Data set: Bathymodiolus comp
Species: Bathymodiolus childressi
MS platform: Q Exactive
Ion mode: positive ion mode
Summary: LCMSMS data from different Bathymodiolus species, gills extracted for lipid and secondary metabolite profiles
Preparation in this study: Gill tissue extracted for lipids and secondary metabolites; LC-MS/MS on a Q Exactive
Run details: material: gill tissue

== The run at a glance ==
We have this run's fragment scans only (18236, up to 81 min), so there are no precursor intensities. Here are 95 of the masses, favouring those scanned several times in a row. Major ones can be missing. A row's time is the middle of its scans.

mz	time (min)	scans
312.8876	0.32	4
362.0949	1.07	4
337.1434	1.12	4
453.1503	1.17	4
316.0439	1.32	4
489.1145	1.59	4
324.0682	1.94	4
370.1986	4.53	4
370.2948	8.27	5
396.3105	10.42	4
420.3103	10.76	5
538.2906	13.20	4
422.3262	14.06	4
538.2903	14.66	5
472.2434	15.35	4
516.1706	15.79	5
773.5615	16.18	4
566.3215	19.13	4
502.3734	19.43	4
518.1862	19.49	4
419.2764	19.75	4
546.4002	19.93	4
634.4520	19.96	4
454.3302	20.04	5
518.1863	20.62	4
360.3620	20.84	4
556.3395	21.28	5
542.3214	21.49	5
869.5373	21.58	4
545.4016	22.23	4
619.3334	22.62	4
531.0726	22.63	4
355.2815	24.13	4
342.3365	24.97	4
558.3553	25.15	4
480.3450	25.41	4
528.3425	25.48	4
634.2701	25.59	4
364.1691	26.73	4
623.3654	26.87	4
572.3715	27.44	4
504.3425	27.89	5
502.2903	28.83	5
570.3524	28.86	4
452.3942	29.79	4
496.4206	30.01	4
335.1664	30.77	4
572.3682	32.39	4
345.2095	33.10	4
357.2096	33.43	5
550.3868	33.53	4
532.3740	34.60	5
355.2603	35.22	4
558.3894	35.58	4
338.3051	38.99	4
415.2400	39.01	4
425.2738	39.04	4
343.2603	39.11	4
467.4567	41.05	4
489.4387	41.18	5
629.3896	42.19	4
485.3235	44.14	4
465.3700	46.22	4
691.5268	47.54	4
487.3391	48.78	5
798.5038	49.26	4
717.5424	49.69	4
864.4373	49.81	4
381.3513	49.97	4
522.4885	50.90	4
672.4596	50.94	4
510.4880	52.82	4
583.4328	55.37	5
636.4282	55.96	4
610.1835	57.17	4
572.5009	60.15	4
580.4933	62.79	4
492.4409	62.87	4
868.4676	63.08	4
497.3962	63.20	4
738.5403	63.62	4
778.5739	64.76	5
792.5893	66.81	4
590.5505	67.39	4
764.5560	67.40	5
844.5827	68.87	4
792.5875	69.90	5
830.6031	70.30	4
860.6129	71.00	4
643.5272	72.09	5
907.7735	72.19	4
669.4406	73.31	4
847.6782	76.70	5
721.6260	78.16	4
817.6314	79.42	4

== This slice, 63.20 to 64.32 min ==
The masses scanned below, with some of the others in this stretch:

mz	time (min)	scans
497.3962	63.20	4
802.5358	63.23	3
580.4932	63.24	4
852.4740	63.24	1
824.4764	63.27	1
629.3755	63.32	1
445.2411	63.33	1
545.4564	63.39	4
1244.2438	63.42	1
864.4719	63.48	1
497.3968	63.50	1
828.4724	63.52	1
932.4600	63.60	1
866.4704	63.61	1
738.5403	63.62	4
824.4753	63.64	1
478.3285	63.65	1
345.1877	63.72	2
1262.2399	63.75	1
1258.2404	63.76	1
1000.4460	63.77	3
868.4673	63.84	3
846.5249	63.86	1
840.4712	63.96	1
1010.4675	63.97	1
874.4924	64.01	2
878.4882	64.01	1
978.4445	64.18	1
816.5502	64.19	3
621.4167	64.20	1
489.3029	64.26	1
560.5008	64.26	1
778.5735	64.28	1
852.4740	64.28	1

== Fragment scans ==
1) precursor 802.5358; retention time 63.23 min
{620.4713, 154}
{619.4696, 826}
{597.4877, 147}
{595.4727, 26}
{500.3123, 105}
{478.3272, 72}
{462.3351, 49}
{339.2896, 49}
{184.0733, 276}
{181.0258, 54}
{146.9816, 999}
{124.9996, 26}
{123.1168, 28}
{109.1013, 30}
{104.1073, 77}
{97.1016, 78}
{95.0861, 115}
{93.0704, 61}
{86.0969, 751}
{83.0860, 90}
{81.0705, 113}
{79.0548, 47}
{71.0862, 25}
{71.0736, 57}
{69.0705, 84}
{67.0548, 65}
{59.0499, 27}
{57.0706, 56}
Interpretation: Tentative composition C44H78NNaO8P+. Estimated probability 0.78.
Peaks: 500.3123 = C24H48NNaO6P+ | 478.3272 = C22H50NNaO6P+ | 339.2896 = C21H39O3+ | 146.9816 = C2H5NaO4P+ | 104.1073 = C5H14NO+ | 97.1016 = C7H13+ | 95.0861 = C7H11+ | 93.0704 = C7H9+ | 86.0969 = C5H12N+ | 83.0860 = C6H11+ | 81.0705 = C6H9+ | 79.0548 = C6H7+ | 69.0705 = C5H9+ | 67.0548 = C5H7+ | 57.0706 = C4H9+

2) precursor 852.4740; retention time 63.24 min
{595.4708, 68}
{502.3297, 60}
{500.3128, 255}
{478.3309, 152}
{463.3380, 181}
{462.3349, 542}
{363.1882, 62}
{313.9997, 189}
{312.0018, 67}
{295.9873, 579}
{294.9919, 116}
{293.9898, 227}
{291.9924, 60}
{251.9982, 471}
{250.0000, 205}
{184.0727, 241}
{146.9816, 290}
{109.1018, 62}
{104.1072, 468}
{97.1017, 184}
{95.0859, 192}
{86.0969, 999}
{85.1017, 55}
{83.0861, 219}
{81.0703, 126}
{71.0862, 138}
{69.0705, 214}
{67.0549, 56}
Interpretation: Low-mass fragments fit 109.1018 C8H13+, 104.1072 C5H14NO+, 97.1017 C7H13+, 95.0859 C7H11+, 86.0969 C5H12N+, 85.1017 C6H13+, 83.0861 C6H11+, 81.0703 C6H9+, 71.0862 C5H11+, 69.0705 C5H9+, 67.0549 C5H7+. Possible markers: 104.1072 (choline).

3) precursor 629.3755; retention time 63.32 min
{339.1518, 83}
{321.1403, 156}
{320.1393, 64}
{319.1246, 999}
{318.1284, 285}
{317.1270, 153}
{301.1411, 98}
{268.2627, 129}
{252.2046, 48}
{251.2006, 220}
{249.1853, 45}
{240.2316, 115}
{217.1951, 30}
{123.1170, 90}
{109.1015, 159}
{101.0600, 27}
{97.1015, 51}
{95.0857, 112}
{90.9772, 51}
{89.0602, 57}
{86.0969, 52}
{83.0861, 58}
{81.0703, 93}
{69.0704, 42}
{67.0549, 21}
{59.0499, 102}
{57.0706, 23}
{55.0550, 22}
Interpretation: Low-mass fragments fit 123.1170 C9H15+, 109.1015 C8H13+, 97.1015 C7H13+, 95.0857 C7H11+, 89.0602 C4H9O2+, 86.0969 C5H12N+, 83.0861 C6H11+, 81.0703 C6H9+.

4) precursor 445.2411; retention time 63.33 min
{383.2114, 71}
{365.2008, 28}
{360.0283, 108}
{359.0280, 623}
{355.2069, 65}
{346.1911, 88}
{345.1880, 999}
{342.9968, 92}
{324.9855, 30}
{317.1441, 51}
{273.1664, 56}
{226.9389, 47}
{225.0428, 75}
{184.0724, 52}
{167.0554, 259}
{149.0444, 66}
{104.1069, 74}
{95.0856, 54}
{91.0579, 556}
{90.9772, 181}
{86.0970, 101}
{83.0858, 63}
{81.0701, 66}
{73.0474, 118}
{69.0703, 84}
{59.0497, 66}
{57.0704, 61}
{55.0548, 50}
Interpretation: Low-mass fragments fit 104.1069 C5H14NO+, 95.0856 C7H11+, 86.0970 C5H12N+, 83.0858 C6H11+, 81.0701 C6H9+, 69.0703 C5H9+, 59.0497 C3H7O+, 57.0704 C4H9+.

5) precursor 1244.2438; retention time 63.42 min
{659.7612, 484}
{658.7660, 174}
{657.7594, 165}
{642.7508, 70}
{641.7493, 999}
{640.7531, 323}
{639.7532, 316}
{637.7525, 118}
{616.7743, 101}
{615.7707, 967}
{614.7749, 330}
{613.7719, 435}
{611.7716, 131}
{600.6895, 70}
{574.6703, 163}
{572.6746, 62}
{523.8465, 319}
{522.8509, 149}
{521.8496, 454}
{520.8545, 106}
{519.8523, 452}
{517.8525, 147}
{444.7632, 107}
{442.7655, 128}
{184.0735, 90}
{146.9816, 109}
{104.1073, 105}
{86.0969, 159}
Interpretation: Low-mass fragments fit 104.1073 C5H14NO+, 86.0969 C5H12N+.

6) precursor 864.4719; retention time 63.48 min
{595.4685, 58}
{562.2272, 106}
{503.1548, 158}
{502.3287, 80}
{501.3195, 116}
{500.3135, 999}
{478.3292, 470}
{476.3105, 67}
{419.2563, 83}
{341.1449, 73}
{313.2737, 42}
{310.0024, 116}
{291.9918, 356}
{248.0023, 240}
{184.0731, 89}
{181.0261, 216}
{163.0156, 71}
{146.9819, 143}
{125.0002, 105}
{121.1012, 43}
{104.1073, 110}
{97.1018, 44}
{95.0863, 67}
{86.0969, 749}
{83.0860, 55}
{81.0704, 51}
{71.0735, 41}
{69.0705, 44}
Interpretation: Low-mass fragments fit 104.1073 C5H14NO+, 95.0863 C7H11+, 86.0969 C5H12N+, 83.0860 C6H11+, 81.0704 C6H9+.

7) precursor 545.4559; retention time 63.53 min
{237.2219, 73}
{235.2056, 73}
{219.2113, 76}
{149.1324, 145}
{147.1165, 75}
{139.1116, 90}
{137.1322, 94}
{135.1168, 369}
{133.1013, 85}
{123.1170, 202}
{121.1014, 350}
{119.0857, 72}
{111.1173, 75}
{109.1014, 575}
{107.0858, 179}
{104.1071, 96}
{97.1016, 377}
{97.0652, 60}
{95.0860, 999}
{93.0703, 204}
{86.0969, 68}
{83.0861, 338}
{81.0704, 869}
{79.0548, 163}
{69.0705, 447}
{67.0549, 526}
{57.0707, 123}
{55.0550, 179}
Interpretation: Tentative composition C35H61O4+. Estimated probability 0.70.
Peaks: 237.2219 = C16H29O+ | 235.2056 = C16H27O+ | 219.2113 = C16H27+ | 149.1324 = C11H17+ | 147.1165 = C11H15+ | 139.1116 = C9H15O+ | 137.1322 = C10H17+ | 135.1168 = C10H15+ | 133.1013 = C10H13+ | 123.1170 = C9H15+ | 121.1014 = C9H13+ | 119.0857 = C9H11+ | 111.1173 = C8H15+ | 109.1014 = C8H13+ | 107.0858 = C8H11+ | 97.1016 = C7H13+ | 97.0652 = C6H9O+ | 95.0860 = C7H11+ | 93.0703 = C7H9+ | 83.0861 = C6H11+ | 81.0704 = C6H9+ | 79.0548 = C6H7+ | 69.0705 = C5H9+ | 67.0549 = C5H7+ | 57.0707 = C4H9+ | 55.0550 = C4H7+

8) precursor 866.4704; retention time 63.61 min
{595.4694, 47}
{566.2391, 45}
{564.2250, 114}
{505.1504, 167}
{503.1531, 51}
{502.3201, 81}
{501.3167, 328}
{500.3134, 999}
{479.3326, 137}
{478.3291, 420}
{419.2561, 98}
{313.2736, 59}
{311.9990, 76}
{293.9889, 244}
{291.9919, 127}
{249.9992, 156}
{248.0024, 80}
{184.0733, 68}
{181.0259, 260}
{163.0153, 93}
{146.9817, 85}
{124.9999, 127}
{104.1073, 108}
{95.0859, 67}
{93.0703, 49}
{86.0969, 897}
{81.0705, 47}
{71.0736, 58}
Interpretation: Low-mass fragments fit 104.1073 C5H14NO+, 95.0859 C7H11+, 86.0969 C5H12N+.

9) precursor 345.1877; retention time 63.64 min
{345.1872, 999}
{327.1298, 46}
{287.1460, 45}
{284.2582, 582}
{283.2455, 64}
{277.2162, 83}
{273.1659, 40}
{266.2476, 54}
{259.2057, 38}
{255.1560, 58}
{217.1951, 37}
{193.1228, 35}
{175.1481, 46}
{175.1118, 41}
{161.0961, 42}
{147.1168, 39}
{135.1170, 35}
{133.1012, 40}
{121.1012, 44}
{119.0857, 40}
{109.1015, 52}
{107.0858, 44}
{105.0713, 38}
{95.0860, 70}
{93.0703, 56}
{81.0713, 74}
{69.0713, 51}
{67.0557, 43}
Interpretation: Low-mass fragments fit 161.0961 C11H13O+, 147.1168 C11H15+, 135.1170 C10H15+, 133.1012 C10H13+, 121.1012 C9H13+, 119.0857 C9H11+, 109.1015 C8H13+, 107.0858 C8H11+, 95.0860 C7H11+, 93.0703 C7H9+.

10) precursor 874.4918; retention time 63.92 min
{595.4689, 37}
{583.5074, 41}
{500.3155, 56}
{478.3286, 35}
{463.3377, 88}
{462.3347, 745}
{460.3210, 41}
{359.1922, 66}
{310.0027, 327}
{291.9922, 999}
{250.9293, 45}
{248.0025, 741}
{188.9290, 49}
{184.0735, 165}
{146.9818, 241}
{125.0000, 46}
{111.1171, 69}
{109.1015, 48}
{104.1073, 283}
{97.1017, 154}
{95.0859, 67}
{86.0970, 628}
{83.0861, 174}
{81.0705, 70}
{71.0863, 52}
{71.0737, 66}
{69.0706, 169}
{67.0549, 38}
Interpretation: Low-mass fragments fit 111.1171 C8H15+, 104.1073 C5H14NO+, 97.1017 C7H13+, 95.0859 C7H11+, 86.0970 C5H12N+, 83.0861 C6H11+, 81.0705 C6H9+, 71.0863 C5H11+, 69.0706 C5H9+. Possible markers: 104.1073 (choline).

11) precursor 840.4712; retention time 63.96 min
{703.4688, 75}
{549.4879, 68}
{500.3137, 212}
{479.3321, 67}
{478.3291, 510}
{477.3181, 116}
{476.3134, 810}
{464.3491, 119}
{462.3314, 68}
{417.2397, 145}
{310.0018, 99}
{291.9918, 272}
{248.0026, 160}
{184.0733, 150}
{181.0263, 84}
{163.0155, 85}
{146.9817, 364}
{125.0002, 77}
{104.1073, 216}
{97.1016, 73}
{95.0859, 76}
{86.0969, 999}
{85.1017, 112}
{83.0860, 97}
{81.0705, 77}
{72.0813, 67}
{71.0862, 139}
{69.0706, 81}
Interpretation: Low-mass fragments fit 104.1073 C5H14NO+, 97.1016 C7H13+, 95.0859 C7H11+, 86.0969 C5H12N+, 85.1017 C6H13+, 83.0860 C6H11+, 81.0705 C6H9+, 72.0813 C4H10N+, 71.0862 C5H11+, 69.0706 C5H9+. Possible markers: 104.1073 (choline).

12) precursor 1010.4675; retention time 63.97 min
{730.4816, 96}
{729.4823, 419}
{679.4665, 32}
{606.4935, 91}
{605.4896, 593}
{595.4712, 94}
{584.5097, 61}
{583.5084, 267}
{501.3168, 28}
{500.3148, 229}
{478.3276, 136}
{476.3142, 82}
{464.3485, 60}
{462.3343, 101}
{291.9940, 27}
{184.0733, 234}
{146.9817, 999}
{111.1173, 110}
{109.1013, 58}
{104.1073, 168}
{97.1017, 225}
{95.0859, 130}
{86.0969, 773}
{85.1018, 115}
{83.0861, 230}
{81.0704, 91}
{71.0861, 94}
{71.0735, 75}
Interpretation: Low-mass fragments fit 111.1173 C8H15+, 109.1013 C8H13+, 104.1073 C5H14NO+, 97.1017 C7H13+, 95.0859 C7H11+, 86.0969 C5H12N+, 85.1018 C6H13+, 83.0861 C6H11+, 81.0704 C6H9+, 71.0861 C5H11+. Possible markers: 104.1073 (choline).

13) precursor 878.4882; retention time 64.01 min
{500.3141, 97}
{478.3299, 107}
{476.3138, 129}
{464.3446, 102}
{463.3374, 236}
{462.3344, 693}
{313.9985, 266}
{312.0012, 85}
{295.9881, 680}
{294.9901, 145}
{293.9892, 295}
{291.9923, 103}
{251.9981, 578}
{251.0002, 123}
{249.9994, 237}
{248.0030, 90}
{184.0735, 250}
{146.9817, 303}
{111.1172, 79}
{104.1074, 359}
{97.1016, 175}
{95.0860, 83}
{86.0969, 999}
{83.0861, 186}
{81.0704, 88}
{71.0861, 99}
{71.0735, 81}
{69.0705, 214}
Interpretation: Low-mass fragments fit 111.1172 C8H15+, 104.1074 C5H14NO+, 97.1016 C7H13+, 95.0860 C7H11+, 86.0969 C5H12N+, 83.0861 C6H11+, 81.0704 C6H9+, 71.0861 C5H11+, 69.0705 C5H9+. Possible markers: 104.1074 (choline).

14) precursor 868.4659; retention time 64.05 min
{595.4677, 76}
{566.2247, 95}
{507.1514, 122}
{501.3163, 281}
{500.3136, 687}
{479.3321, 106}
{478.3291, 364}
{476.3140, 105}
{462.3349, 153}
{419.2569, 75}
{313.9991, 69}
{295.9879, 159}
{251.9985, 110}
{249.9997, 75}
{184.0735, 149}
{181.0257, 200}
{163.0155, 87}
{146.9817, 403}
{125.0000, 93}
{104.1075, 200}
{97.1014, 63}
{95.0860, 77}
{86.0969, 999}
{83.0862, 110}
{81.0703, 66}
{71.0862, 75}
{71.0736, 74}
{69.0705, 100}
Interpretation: Low-mass fragments fit 104.1075 C5H14NO+, 97.1014 C7H13+, 95.0860 C7H11+, 86.0969 C5H12N+, 83.0862 C6H11+, 81.0703 C6H9+, 71.0862 C5H11+, 69.0705 C5H9+. Possible markers: 104.1075 (choline).

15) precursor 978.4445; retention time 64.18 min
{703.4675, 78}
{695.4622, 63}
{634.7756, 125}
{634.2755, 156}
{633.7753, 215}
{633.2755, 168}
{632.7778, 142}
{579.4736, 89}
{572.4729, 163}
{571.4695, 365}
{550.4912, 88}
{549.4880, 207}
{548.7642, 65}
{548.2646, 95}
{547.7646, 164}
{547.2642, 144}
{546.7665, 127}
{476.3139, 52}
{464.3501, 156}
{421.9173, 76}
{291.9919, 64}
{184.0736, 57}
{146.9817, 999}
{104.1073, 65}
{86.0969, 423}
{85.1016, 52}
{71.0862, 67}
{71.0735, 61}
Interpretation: Low-mass fragments fit 104.1073 C5H14NO+, 86.0969 C5H12N+, 85.1016 C6H13+, 71.0862 C5H11+.

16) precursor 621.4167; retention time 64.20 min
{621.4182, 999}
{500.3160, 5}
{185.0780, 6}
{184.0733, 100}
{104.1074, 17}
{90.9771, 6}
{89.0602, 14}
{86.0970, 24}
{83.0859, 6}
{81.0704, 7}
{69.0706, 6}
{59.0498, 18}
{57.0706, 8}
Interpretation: Low-mass fragments fit 104.1074 C5H14NO+, 89.0602 C4H9O2+, 86.0970 C5H12N+, 83.0859 C6H11+, 81.0704 C6H9+, 69.0706 C5H9+, 59.0498 C3H7O+, 57.0706 C4H9+. Possible markers: 104.1074 (choline).

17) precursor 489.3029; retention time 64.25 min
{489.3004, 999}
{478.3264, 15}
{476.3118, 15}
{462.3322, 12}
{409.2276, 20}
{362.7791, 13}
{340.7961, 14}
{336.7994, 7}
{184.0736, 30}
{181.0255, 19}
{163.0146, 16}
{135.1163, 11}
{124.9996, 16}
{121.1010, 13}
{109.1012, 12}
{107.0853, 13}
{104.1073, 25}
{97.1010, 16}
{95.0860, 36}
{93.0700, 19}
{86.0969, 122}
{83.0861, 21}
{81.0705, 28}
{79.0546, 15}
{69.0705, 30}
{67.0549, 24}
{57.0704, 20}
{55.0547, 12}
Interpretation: Low-mass fragments fit 121.1010 C9H13+, 109.1012 C8H13+, 107.0853 C8H11+, 104.1073 C5H14NO+, 97.1010 C7H13+, 95.0860 C7H11+, 93.0700 C7H9+, 86.0969 C5H12N+, 83.0861 C6H11+, 81.0705 C6H9+, 79.0546 C6H7+, 69.0705 C5H9+, 67.0549 C5H7+, 57.0704 C4H9+, 55.0547 C4H7+. Possible markers: 104.1073 (choline).

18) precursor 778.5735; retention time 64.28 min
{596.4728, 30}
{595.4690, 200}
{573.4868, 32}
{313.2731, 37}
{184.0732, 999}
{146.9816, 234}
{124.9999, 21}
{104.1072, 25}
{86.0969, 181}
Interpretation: Tentative composition C45H81NO7P+.
Peaks: 184.0732 = C5H15NO4P+ | 86.0969 = C5H12N+

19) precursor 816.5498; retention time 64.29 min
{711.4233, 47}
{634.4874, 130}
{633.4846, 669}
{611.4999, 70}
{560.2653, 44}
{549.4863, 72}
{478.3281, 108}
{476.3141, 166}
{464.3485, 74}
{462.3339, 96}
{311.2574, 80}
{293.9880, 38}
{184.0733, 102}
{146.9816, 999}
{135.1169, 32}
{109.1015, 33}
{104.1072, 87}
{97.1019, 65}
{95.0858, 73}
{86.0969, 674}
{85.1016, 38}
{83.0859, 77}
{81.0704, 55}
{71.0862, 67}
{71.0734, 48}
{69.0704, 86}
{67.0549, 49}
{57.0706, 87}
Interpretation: Ion C45H80NNaO8P+, likely [M+Na]+ of C45H80NO8P; structure open. A better scan would help confirm this. Estimated probability 0.80.
Peaks: 633.4846 = C33H71NaO7P+ | 549.4863 = C33H66NaO4+ | 478.3281 = C22H50NNaO6P+ | 462.3339 = C22H50NNaO5P+ | 311.2574 = C17H36NaO3+ | 146.9816 = C2H5NaO4P+ | 104.1072 = C5H14NO+ | 97.1019 = C7H13+ | 95.0858 = C7H11+ | 86.0969 = C5H12N+ | 83.0859 = C6H11+ | 81.0704 = C6H9+ | 71.0862 = C5H11+ | 69.0704 = C5H9+ | 67.0549 = C5H7+ | 57.0706 = C4H9+

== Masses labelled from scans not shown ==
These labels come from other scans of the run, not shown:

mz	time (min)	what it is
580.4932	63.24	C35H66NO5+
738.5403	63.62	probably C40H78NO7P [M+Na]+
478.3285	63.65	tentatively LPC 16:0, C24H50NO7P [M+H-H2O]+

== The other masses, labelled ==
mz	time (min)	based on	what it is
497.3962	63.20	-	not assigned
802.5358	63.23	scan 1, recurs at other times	tentatively C44H78NNaO8P+ (perhaps background, or a peak's tail)
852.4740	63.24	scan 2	not assigned
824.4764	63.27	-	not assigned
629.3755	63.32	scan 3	not assigned
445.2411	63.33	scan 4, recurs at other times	not assigned (perhaps background, or a peak's tail)
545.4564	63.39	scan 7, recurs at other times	tentatively C35H61O4+ (perhaps background, or a peak's tail)
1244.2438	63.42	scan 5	not assigned
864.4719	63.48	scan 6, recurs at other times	not assigned (perhaps background, or a peak's tail)
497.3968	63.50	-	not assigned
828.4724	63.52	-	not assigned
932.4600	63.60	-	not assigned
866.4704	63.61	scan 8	not assigned
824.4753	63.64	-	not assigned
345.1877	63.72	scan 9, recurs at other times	not assigned (perhaps background, or a peak's tail)
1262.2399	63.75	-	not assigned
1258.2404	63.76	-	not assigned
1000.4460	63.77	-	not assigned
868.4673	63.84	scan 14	not assigned
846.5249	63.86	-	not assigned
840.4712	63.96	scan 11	not assigned
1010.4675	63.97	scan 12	not assigned
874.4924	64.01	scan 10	not assigned
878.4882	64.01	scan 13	not assigned
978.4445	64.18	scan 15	not assigned
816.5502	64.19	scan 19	probably C45H80NO8P [M+Na]+
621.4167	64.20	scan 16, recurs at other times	not assigned (perhaps background, or a peak's tail)
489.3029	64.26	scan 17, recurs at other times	not assigned (perhaps background, or a peak's tail)
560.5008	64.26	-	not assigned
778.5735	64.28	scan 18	tentatively C45H81NO7P+
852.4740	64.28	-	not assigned